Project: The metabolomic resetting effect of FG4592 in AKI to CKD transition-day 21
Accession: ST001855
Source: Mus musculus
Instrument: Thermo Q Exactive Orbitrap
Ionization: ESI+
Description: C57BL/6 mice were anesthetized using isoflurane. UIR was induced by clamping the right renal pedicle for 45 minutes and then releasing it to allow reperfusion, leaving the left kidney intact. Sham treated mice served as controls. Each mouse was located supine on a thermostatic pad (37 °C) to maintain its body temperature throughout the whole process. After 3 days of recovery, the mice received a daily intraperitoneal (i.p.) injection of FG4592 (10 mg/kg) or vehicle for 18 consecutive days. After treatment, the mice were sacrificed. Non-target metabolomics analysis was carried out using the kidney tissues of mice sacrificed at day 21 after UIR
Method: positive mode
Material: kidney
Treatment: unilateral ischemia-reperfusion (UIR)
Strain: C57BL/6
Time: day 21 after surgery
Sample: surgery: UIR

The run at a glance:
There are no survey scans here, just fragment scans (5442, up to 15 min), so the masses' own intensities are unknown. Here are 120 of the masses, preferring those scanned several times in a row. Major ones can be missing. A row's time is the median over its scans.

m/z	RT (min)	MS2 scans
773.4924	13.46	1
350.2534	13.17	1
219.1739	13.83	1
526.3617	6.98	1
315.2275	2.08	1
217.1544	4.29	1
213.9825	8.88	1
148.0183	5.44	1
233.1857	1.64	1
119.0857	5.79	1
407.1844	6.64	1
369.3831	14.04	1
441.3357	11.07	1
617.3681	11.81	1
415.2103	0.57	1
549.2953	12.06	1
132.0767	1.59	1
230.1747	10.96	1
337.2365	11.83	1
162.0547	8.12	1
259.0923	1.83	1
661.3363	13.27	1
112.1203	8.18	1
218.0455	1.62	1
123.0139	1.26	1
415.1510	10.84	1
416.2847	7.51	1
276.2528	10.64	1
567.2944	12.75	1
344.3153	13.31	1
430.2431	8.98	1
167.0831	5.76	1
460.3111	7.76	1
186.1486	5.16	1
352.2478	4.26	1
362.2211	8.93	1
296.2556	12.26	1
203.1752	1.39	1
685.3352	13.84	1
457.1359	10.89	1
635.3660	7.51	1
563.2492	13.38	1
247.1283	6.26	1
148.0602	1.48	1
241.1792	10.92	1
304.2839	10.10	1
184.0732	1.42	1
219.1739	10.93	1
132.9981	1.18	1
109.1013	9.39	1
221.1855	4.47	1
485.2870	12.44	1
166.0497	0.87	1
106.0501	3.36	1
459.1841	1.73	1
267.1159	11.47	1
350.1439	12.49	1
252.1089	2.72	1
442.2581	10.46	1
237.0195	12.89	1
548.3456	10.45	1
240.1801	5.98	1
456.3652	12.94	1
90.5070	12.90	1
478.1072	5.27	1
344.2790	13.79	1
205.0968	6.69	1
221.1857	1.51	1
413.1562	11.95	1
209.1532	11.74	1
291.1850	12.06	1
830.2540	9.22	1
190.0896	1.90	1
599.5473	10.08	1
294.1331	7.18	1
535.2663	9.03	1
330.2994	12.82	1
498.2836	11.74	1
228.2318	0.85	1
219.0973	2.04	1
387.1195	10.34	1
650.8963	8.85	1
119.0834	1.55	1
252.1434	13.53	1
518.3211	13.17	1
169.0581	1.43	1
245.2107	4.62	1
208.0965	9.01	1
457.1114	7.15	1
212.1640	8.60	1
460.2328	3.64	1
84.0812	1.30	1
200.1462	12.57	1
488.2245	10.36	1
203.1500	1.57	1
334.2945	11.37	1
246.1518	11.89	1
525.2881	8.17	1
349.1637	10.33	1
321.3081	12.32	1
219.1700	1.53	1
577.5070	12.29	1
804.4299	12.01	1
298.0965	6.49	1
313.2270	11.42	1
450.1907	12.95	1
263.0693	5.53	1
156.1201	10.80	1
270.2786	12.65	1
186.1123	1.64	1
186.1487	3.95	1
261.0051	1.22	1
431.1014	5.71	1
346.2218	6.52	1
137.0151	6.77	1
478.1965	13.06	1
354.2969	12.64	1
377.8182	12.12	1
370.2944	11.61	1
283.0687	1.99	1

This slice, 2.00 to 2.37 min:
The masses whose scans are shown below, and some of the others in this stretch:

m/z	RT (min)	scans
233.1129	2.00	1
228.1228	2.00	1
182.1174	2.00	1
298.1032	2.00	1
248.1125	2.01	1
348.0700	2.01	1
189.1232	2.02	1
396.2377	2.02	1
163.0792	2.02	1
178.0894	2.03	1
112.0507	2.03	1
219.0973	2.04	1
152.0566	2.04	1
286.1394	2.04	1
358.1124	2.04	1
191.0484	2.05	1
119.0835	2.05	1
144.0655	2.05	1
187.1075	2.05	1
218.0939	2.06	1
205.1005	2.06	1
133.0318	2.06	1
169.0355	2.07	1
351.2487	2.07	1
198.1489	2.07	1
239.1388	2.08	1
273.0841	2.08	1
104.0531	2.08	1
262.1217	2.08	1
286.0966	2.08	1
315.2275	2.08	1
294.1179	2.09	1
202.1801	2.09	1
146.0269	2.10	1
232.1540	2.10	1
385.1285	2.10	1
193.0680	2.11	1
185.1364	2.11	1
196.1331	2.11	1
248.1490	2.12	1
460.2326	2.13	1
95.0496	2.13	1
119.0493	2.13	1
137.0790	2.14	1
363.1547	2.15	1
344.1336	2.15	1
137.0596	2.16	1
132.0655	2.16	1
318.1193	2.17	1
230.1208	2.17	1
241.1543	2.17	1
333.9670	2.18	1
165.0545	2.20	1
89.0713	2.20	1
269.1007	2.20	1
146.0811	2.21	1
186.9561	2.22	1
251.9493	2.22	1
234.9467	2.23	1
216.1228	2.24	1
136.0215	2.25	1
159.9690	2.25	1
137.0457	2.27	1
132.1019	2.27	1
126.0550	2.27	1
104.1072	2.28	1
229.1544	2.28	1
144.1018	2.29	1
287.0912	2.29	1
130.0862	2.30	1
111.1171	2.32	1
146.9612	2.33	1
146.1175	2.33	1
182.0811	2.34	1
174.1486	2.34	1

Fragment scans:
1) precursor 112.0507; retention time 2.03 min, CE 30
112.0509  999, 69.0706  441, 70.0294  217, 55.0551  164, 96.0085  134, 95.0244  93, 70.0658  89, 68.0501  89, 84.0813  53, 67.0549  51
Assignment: Ion formula C4H6N3O+; adduct and structure open. A better scan would help confirm this.

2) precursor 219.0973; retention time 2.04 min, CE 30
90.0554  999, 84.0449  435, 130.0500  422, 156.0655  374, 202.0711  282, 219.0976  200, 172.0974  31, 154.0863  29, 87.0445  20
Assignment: Likely gamma-glutamyl-beta-alanine, NC(CCC(=O)NCCC(=O)O)C(=O)O (C8H14N2O5, [M+H]+). (p = 0.77). Likely class: Carboxylic acids and derivatives.
Assigned peaks:
84.0449 C4H6NO+
90.0554 C3H8NO2+
130.0500 C5H8NO3+ (loss of C3H7NO2)
156.0655 C7H10NO3+ (loss of CH5NO2)
202.0711 C8H12NO5+ (loss of NH3)
219.0976 C8H15N2O5+ (precursor)
Chance of each structure for C8H14N2O5 [M+H]+:
gamma-glutamyl-beta-alanine, NC(CCC(=O)NCCC(=O)O)C(=O)O (77%)
CC(NC(=O)CCC(N)C(=O)O)C(=O)O (4%)
none of these (19%)

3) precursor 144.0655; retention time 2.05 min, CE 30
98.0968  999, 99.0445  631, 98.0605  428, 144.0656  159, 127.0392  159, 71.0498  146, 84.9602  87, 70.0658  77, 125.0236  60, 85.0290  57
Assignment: Ion formula C6H10NO3+; adduct and structure open. (p = 1.00) The spectrum may be mixed.
Assigned peaks:
70.0658 C4H8N+ (loss of C2H2O3)
71.0498 C4H7O+ (loss of C2H3NO2)
85.0290 C4H5O2+ (loss of C2H5NO)
98.0605 C5H8NO+ (loss of CH2O2)
99.0445 C5H7O2+ (loss of CH3NO)
127.0392 C6H7O3+ (loss of NH3)
144.0656 C6H10NO3+ (precursor)

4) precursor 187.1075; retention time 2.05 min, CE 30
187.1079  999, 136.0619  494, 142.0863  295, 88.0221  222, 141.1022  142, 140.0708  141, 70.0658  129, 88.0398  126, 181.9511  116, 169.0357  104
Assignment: Likely formula C8H14N2O3 ([M+H]+, ion C8H15N2O3+). (p = 0.79). Likely class: Carboxylic acids and derivatives.
Assigned peaks:
70.0658 C4H8N+
88.0398 C3H6NO2+ (loss of C5H9NO)
140.0708 C7H10NO2+ (loss of CH5NO)
141.1022 C7H13N2O+ (loss of CH2O2)
142.0863 C7H12NO2+ (loss of CH3NO)
187.1079 C8H15N2O3+ (precursor)

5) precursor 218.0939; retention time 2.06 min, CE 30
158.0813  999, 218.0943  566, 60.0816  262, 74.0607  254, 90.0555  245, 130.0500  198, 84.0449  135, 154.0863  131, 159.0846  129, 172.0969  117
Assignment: Low-mass fragments fit 154.0863 C8H12NO2+, 90.0555 C3H8NO2+, 84.0449 C4H6NO+, 74.0607 C3H8NO+. The spectrum may be mixed.

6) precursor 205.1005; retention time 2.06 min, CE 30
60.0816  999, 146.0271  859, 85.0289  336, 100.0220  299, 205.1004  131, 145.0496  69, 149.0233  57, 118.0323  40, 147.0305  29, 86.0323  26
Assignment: Ion formula probably C8H17N2O2S+. (p = 0.69). Likely class: Carboxylic acids and derivatives.
Assigned peaks:
60.0816 C3H10N+
85.0289 C4H5O2+
100.0220 C4H6NS+
118.0323 C4H8NOS+ (loss of C4H9NO)
146.0271 C5H8NO2S+ (loss of C3H9N)
205.1004 C8H17N2O2S+ (precursor)
Chance of each structure for C8H17N2O2S [M]+:
C[N+](C)(C)CC1NC(C(=O)O)CS1 (in silico) (17%)
none of these (83%)

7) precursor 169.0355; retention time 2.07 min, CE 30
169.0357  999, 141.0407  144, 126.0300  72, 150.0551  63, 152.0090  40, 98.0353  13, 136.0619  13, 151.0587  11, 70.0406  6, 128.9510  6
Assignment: [M+H]+ of C5H4N4O3; best candidate, uncertain: Uric acid, O=c1[nH]c(=O)c2[nH]c(O)nc2[nH]1. (p = 0.60). Likely class: Imidazopyrimidines.
Assigned peaks:
98.0353 C3H4N3O+ (loss of C2HNO2)
126.0300 C4H4N3O2+ (loss of HNCO)
141.0407 C4H5N4O2+ (loss of CO)
169.0357 C5H5N4O3+ (precursor)
Chance of each structure for C5H4N4O3 [M+H]+:
Uric acid, O=c1[nH]c(=O)c2[nH]c(O)nc2[nH]1 (60%)
2,4-dihydro-1H-pyrazolo[4,3-d]pyrimidine-3,5,7-trione, O=c1[nH]c(=O)c2[nH][nH]c(=O)c2[nH]1 (12%)
3-hydroxy-7,9-dihydropurine-2,8-dione, O=c1[nH]c2cnc(=O)n(O)c2[nH]1 (4%)
(2,4,6-trioxo-1,3-diazinan-5-yl)cyanamide, N#CNC1C(=O)NC(=O)NC1=O (3%)
none of these (21%)

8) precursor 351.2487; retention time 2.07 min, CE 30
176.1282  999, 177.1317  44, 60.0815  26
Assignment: The ion at 176.1282 would be the monomer if this is a proton-bound dimer. Candidate ion formulas, none certain: C16H35N2O6+, score 0.86.

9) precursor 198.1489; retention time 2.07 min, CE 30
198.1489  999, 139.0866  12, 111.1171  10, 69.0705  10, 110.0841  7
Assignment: Ion formula probably C11H20NO2+. (p = 0.52).
Assigned peaks:
69.0705 C5H9+
111.1171 C8H15+ (loss of C3H5NO2)
198.1489 C11H20NO2+ (precursor)

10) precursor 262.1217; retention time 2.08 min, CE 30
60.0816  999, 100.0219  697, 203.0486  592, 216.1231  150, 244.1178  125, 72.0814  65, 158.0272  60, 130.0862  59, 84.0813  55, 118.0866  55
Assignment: Ion formula probably C10H20N3O3S+. This ion alone may not settle the call. (p = 0.82).
Assigned peaks:
60.0816 C3H10N+
72.0814 C4H10N+
84.0813 C5H10N+
100.0219 C4H6NS+
118.0866 C5H12NO2+
130.0862 C6H12NO2+
158.0272 C6H8NO2S+
203.0486 C7H11N2O3S+ (loss of C3H9N)

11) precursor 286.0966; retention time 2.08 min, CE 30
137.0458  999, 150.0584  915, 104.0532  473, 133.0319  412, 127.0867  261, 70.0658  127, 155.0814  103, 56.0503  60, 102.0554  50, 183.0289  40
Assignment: Candidate ion formulas, none certain: C10H16N5O3S+, score 0.84. The first would be C10H15N5O3S as [M+H]+. If C10H16N5O3S+: assigned ions: 155.0814 C7H11N2O2+, 150.0584 C5H12NO2S+, 137.0458 C5H5N4O+, 133.0319 C5H9O2S+, 127.0867 C6H11N2O+, 104.0532 C4H10NS+, 102.0554 C4H8NO2+, 70.0658 C4H8N+, 56.0503 C3H6N+.

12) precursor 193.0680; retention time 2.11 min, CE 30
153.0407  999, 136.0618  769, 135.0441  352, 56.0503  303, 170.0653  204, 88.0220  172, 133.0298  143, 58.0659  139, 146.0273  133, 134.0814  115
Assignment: Unknown.

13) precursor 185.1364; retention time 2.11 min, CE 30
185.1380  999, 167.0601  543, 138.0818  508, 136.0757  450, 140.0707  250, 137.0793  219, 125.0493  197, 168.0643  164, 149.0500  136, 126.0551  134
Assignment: Ion formula probably C10H18NO2+. The selected precursor is its M+1 isotope peak.

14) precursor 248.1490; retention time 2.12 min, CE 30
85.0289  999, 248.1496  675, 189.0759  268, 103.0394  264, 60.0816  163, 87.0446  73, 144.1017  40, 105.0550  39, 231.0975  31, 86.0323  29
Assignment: C11H21NO5, seen as [M+H]+: CAR 4:0;O.
Assigned peaks:
60.0816 C3H10N+
85.0289 C4H5O2+
103.0394 C4H7O3+
144.1017 C7H14NO2+
189.0759 C8H13O5+ (loss of C3H9N)
248.1496 C11H22NO5+ (precursor)

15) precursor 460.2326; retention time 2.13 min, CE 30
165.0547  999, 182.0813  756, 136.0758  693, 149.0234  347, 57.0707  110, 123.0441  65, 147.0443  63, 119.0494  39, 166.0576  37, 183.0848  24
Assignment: Formula only (level 4): ion C25H34NO7+; adduct uncertain.
Assigned peaks:
57.0707 C4H9+
123.0441 C7H7O2+
147.0443 C9H7O2+
149.0234 C8H5O3+
165.0547 C9H9O3+
182.0813 C9H12NO3+

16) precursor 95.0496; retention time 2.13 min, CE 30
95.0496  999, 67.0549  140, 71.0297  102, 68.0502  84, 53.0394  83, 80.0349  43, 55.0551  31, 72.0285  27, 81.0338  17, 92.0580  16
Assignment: Neutral losses: CO to 67.0549, C2H2O to 53.0394. Low-mass fragments fit 81.0338 C5H5O+.

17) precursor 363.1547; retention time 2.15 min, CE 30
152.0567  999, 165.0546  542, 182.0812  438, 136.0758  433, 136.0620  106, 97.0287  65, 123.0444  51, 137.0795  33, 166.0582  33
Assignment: Ion formula C18H23N2O6+; adduct and structure open. (p = 0.92). Likely class: Carboxylic acids and derivatives. This ion alone may not settle the call.
Assigned peaks:
97.0287 C5H5O2+
123.0444 C7H7O2+
136.0758 C8H10NO+
165.0546 C9H9O3+
182.0812 C9H12NO3+

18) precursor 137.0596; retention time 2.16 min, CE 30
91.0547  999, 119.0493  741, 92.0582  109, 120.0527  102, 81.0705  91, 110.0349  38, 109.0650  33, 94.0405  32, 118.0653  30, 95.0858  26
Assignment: C8H8O2, seen as [M+H]+. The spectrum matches Phenylacetic acid, O=C(O)Cc1ccccc1 (MSI level 2). (Benzenoids > Benzene and substituted derivatives).
Assigned peaks:
81.0705 C6H9+ (loss of C2O2)
91.0547 C7H7+ benzyl/tropylium
109.0650 C7H9O+ (loss of CO)
119.0493 C8H7O+ (loss of H2O)

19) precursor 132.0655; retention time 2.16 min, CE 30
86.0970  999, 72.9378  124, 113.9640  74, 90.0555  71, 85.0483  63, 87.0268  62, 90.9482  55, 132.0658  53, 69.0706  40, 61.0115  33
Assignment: Ion formula C5H10NO3+; adduct and structure open. Much of the strong signal is not assigned to this ion. The spectrum may be mixed.

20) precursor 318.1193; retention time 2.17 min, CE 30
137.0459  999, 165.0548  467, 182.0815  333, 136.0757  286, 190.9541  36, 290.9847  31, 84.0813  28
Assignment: Candidate ion formulas, none certain: C14H16N5O4+, score 0.80. The first would be C14H15N5O4 as [M+H]+. If C14H16N5O4+: assigned product ions: 182.0815 C9H12NO3+, 165.0548 C9H9O3+, 137.0459 C5H5N4O+, 136.0757 C8H10NO+.

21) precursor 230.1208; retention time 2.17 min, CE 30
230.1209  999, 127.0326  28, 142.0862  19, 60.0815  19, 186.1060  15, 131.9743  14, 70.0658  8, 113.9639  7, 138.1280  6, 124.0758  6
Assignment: Low-mass fragments fit 142.0862 C7H12NO2+, 138.1280 C9H16N+, 124.0758 C7H10NO+, 70.0658 C4H8N+. Often a marker: 70.0658 (proline immonium); isomers are possible.

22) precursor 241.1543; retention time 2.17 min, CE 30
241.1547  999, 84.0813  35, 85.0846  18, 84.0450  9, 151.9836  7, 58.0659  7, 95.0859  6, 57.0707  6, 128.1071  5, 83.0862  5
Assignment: Ion formula probably C12H21N2O3+. (p = 0.83).
Assigned peaks:
57.0707 C4H9+
58.0659 C3H8N+
83.0862 C6H11+
84.0450 C4H6NO+
84.0813 C5H10N+
95.0859 C7H11+
128.1071 C7H14NO+
241.1547 C12H21N2O3+ (precursor)

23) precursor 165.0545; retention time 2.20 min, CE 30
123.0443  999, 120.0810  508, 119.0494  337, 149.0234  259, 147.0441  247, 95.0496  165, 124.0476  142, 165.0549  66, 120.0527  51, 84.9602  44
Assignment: Neutral losses: H2O to 147.0441, C2H2O to 123.0443, CH2O2 to 119.0494. Low-mass fragments fit 123.0443 C7H7O2+, 95.0496 C6H7O+.

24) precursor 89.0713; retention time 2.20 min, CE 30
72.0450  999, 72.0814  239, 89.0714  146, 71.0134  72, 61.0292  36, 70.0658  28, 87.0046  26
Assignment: Neutral losses: NH3 to 72.0450. Low-mass fragments fit 72.0450 C3H6NO+.

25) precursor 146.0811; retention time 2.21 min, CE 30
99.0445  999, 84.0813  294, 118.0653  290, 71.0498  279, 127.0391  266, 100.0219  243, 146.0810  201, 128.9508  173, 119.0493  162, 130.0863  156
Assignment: Ion formula C6H12NO3+; adduct and structure open. (p = 0.98).
Assigned peaks:
71.0498 C4H7O+ (loss of C2H5NO2)
84.0813 C5H10N+ (loss of CH2O3)
99.0445 C5H7O2+ (loss of CH5NO)
146.0810 C6H12NO3+ (precursor)

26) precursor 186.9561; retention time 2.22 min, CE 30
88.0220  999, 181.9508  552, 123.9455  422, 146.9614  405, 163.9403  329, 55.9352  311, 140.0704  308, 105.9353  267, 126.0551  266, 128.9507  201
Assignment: Likely iron adduct ion: FeC4H5NO4+. (p = 0.93) The spectrum may be mixed.

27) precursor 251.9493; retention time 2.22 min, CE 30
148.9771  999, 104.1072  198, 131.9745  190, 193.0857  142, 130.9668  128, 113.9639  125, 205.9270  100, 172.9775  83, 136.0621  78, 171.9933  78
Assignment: Unknown. The spectrum may be mixed.

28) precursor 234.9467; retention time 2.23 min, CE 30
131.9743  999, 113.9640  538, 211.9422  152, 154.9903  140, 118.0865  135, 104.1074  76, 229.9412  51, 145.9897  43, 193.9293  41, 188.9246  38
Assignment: Reads as inorganic or metal-containing ion. (p = 0.80)

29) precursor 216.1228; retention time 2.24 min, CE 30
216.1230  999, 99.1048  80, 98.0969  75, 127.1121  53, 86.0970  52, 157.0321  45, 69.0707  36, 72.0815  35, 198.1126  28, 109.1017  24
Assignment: Ion formula C10H18NO4+; adduct and structure open. (p = 0.99).
Assigned peaks:
69.0707 C5H9+
72.0815 C4H10N+
86.0970 C5H12N+
98.0969 C6H12N+
109.1017 C8H13+
127.1121 C8H15O+ (loss of C2H3NO3)
198.1126 C10H16NO3+ (loss of H2O)
216.1230 C10H18NO4+ (precursor)

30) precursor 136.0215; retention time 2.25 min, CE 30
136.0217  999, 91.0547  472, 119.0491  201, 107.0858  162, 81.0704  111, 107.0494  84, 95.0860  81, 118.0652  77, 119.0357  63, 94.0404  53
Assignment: Ion formula probably C7H6NS+. The call may need more than this one scan. The spectrum may be mixed.

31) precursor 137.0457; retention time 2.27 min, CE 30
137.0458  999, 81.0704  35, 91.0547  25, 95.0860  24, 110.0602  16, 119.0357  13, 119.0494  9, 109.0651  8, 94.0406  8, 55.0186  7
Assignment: Ion formula C5H5N4O+; adduct and structure open.

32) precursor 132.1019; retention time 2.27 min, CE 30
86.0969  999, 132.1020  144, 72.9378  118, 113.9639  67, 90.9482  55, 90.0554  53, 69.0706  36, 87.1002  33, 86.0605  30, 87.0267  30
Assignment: Likely formula C6H13NO2 ([M+H]+, ion C6H14NO2+). (p = 0.97).
Assigned peaks:
86.0969 C5H12N+ (loss of CH2O2)
90.0554 C3H8NO2+ (loss of C3H6)
132.1020 C6H14NO2+ (precursor)
Chance of each structure for C6H13NO2 [M+H]+:
Leucine, CC(C)CC(N)C(=O)O (16%)
Isoleucine, CCC(C)C(N)C(=O)O (14%)
none of these (70%)

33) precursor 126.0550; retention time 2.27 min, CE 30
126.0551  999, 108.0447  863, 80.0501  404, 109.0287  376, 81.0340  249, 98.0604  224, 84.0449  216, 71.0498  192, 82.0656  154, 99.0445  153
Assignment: Ion formula C6H8NO2+; adduct and structure open. (p = 0.99).
Assigned peaks:
71.0498 C4H7O+ (loss of C2HNO)
80.0501 C5H6N+ (loss of CH2O2)
81.0340 C5H5O+ (loss of CH3NO)
82.0656 C5H8N+ (loss of CO2)
84.0449 C4H6NO+ (loss of C2H2O)
98.0604 C5H8NO+ (loss of CO)
99.0445 C5H7O2+ (loss of HCN)
108.0447 C6H6NO+ (loss of H2O)
109.0287 C6H5O2+ (loss of NH3)
126.0551 C6H8NO2+ (precursor)

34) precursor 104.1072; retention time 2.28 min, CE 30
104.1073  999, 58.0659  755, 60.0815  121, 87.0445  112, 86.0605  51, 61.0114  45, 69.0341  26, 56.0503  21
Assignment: Ion formula C5H14NO+; adduct and structure open. (p = 1.00). Likely class: Organonitrogen compounds.
Assigned peaks:
58.0659 C3H8N+ (loss of C2H6O)
60.0815 C3H10N+ (loss of C2H4O)
104.1073 C5H14NO+ (precursor)

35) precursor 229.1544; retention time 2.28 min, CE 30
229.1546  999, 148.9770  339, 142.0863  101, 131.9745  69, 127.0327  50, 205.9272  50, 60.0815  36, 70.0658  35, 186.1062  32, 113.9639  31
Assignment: Ion formula probably C11H21N2O3+. A better scan would help confirm this.

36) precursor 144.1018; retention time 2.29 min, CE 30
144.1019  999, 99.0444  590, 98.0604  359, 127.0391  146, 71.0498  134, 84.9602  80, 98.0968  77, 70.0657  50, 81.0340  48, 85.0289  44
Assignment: Ion formula C7H14NO2+; adduct and structure open. (p = 0.99).
Assigned peaks:
70.0657 C4H8N+ (loss of C3H6O2)
71.0498 C4H7O+ (loss of C3H7NO)
81.0340 C5H5O+
85.0289 C4H5O2+ (loss of C3H9N)
98.0604 C5H8NO+ (loss of C2H6O)
98.0968 C6H12N+ (loss of CH2O2)
99.0444 C5H7O2+ (loss of C2H7N)
144.1019 C7H14NO2+ (precursor)

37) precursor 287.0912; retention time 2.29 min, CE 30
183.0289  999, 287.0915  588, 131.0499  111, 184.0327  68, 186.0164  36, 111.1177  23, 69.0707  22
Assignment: Likely formula C16H14O5 ([M+H]+, ion C16H15O5+). (p = 0.99).
Assigned peaks:
131.0499 C9H7O+
183.0289 C8H7O5+
287.0915 C16H15O5+ (precursor)

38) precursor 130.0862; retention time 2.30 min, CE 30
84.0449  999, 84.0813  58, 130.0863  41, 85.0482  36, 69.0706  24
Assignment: Ion formula C6H12NO2+; adduct and structure open. (p = 1.00).
Assigned peaks:
84.0449 C4H6NO+ (loss of C2H6O)
84.0813 C5H10N+ (loss of CH2O2)
130.0863 C6H12NO2+ (precursor)

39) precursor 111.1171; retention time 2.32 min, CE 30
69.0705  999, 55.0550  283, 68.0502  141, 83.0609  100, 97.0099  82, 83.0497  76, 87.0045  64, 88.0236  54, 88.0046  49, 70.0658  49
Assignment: Ion formula C8H15+; adduct and structure open. (p = 0.92).
Assigned peaks:
55.0550 C4H7+ (loss of C4H8)
69.0705 C5H9+ (loss of C3H6)

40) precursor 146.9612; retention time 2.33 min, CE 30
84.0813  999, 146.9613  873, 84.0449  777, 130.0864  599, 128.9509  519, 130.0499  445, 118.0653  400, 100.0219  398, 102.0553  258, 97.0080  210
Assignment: Neutral losses: H2O to 128.9509. The spectrum may be mixed.

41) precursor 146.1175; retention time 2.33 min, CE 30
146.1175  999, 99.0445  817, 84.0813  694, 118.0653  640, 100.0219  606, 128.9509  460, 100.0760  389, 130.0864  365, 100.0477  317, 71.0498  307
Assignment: Ion formula probably C7H16NO2+. The spectrum may be mixed.

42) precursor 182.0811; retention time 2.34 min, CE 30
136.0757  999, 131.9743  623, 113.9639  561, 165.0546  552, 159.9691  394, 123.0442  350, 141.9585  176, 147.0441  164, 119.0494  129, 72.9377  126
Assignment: Tyrosine, NC(Cc1ccc(O)cc1)C(=O)O; C9H11NO3, [M+H]+. No standard was run. (p = 0.93).
Assigned peaks:
119.0494 C8H7O+ (loss of CH5NO2)
123.0442 C7H7O2+ (loss of C2H5NO)
136.0757 C8H10NO+ tyrosine immonium
147.0441 C9H7O2+ (loss of H2O + NH3)
165.0546 C9H9O3+ (loss of NH3)
Chance of each structure for C9H11NO3 [M+H]+:
Tyrosine, NC(Cc1ccc(O)cc1)C(=O)O (93%)
none of these (7%)

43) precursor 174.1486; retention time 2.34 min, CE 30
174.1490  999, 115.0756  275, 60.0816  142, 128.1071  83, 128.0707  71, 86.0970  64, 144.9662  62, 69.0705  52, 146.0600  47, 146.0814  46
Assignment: Ion formula C9H20NO2+; adduct and structure open. (p = 0.99).
Assigned peaks:
60.0816 C3H10N+
69.0705 C5H9+
86.0970 C5H12N+ (loss of C4H8O2)
115.0756 C6H11O2+ (loss of C3H9N)
128.1071 C7H14NO+ (loss of C2H6O)
174.1490 C9H20NO2+ (precursor)
Chance of each structure for C9H20NO2 [M]+:
[(2R)-2-hydroxy-4-oxohexyl]-trimethylazanium, CCC(=O)CC(O)C[N+](C)(C)C (38%)
Muscarine, CC1OC(C[N+](C)(C)C)CC1O (7%)
none of these (55%)

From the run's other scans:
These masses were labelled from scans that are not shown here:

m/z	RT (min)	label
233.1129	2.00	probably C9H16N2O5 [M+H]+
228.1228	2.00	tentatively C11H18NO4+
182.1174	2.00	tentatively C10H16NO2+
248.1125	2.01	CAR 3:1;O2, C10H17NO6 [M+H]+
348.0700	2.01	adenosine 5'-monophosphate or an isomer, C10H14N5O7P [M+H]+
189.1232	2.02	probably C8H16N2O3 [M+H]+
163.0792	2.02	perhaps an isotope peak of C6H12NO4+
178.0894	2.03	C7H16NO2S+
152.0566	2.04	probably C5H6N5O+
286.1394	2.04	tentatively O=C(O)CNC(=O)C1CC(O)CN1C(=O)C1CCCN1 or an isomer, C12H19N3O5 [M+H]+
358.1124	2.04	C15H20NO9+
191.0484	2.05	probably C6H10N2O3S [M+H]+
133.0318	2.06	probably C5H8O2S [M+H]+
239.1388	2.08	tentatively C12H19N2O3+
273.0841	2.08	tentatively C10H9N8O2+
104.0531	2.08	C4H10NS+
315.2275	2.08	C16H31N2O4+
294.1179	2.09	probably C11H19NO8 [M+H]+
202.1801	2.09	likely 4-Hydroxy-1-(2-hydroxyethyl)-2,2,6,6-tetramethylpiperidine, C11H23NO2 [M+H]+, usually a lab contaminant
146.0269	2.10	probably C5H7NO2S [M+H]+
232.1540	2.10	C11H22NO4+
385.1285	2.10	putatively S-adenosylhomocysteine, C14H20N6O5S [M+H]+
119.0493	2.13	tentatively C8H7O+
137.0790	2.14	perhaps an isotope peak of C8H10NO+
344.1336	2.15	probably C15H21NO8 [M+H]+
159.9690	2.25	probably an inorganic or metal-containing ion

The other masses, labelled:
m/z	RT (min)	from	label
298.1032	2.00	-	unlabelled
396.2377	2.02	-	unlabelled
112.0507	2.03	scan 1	probably C4H6N3O+
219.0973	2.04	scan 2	likely gamma-glutamyl-beta-alanine, C8H14N2O5 [M+H]+
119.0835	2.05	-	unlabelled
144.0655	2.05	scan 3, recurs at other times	C6H10NO3+ (the spectrum may be mixed) (perhaps background, or a peak's tail)
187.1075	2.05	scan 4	probably C8H14N2O3 [M+H]+
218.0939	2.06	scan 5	unlabelled
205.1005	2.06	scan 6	tentatively C8H17N2O2S+
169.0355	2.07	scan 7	tentatively Uric acid, C5H4N4O3 [M+H]+
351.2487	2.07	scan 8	unlabelled
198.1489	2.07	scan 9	tentatively C11H20NO2+
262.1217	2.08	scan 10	tentatively C10H20N3O3S+
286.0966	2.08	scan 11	unlabelled
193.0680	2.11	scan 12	unlabelled
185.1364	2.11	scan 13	perhaps an isotope peak of C10H18NO2+
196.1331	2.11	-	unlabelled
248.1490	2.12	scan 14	putatively CAR 4:0;O, C11H21NO5 [M+H]+
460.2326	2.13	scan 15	C25H34NO7+
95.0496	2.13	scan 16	unlabelled
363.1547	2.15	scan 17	probably C18H23N2O6+
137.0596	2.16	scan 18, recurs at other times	putatively Phenylacetic acid, C8H8O2 [M+H]+ (perhaps background, or a peak's tail)
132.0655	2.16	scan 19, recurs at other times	probably C5H10NO3+ (the spectrum may be mixed) (perhaps background, or a peak's tail)
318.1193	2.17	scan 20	unlabelled
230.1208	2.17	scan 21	unlabelled
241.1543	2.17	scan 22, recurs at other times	tentatively C12H21N2O3+ (perhaps background, or a peak's tail)
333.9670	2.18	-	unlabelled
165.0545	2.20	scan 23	unlabelled
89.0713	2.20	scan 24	unlabelled
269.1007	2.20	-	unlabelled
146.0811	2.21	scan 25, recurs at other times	C6H12NO3+ (perhaps background, or a peak's tail)
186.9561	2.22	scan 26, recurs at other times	probably an iron adduct ion (perhaps background, or a peak's tail)
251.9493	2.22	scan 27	unlabelled
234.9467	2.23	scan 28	probably an inorganic or metal-containing ion
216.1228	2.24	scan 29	C10H18NO4+
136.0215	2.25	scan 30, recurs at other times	tentatively C7H6NS+ (the spectrum may be mixed) (perhaps background, or a peak's tail)
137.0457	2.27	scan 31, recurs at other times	probably C5H5N4O+ (perhaps background, or a peak's tail)
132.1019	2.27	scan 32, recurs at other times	probably C6H13NO2 [M+H]+ (perhaps background, or a peak's tail)
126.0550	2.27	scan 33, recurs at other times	C6H8NO2+ (perhaps background, or a peak's tail)
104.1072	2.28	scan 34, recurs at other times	C5H14NO+ (perhaps background, or a peak's tail)
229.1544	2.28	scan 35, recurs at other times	tentatively C11H21N2O3+ (perhaps background, or a peak's tail)
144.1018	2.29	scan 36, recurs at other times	C7H14NO2+ (perhaps background, or a peak's tail)
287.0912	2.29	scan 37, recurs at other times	probably C16H14O5 [M+H]+ (perhaps background, or a peak's tail)
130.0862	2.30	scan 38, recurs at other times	C6H12NO2+ (perhaps background, or a peak's tail)
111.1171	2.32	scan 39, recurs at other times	C8H15+ (perhaps background, or a peak's tail)
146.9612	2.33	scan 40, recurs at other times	unlabelled (perhaps background, or a peak's tail)
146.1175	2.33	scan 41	tentatively C7H16NO2+ (the spectrum may be mixed)
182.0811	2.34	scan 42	Tyrosine, C9H11NO3 [M+H]+
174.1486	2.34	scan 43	C9H20NO2+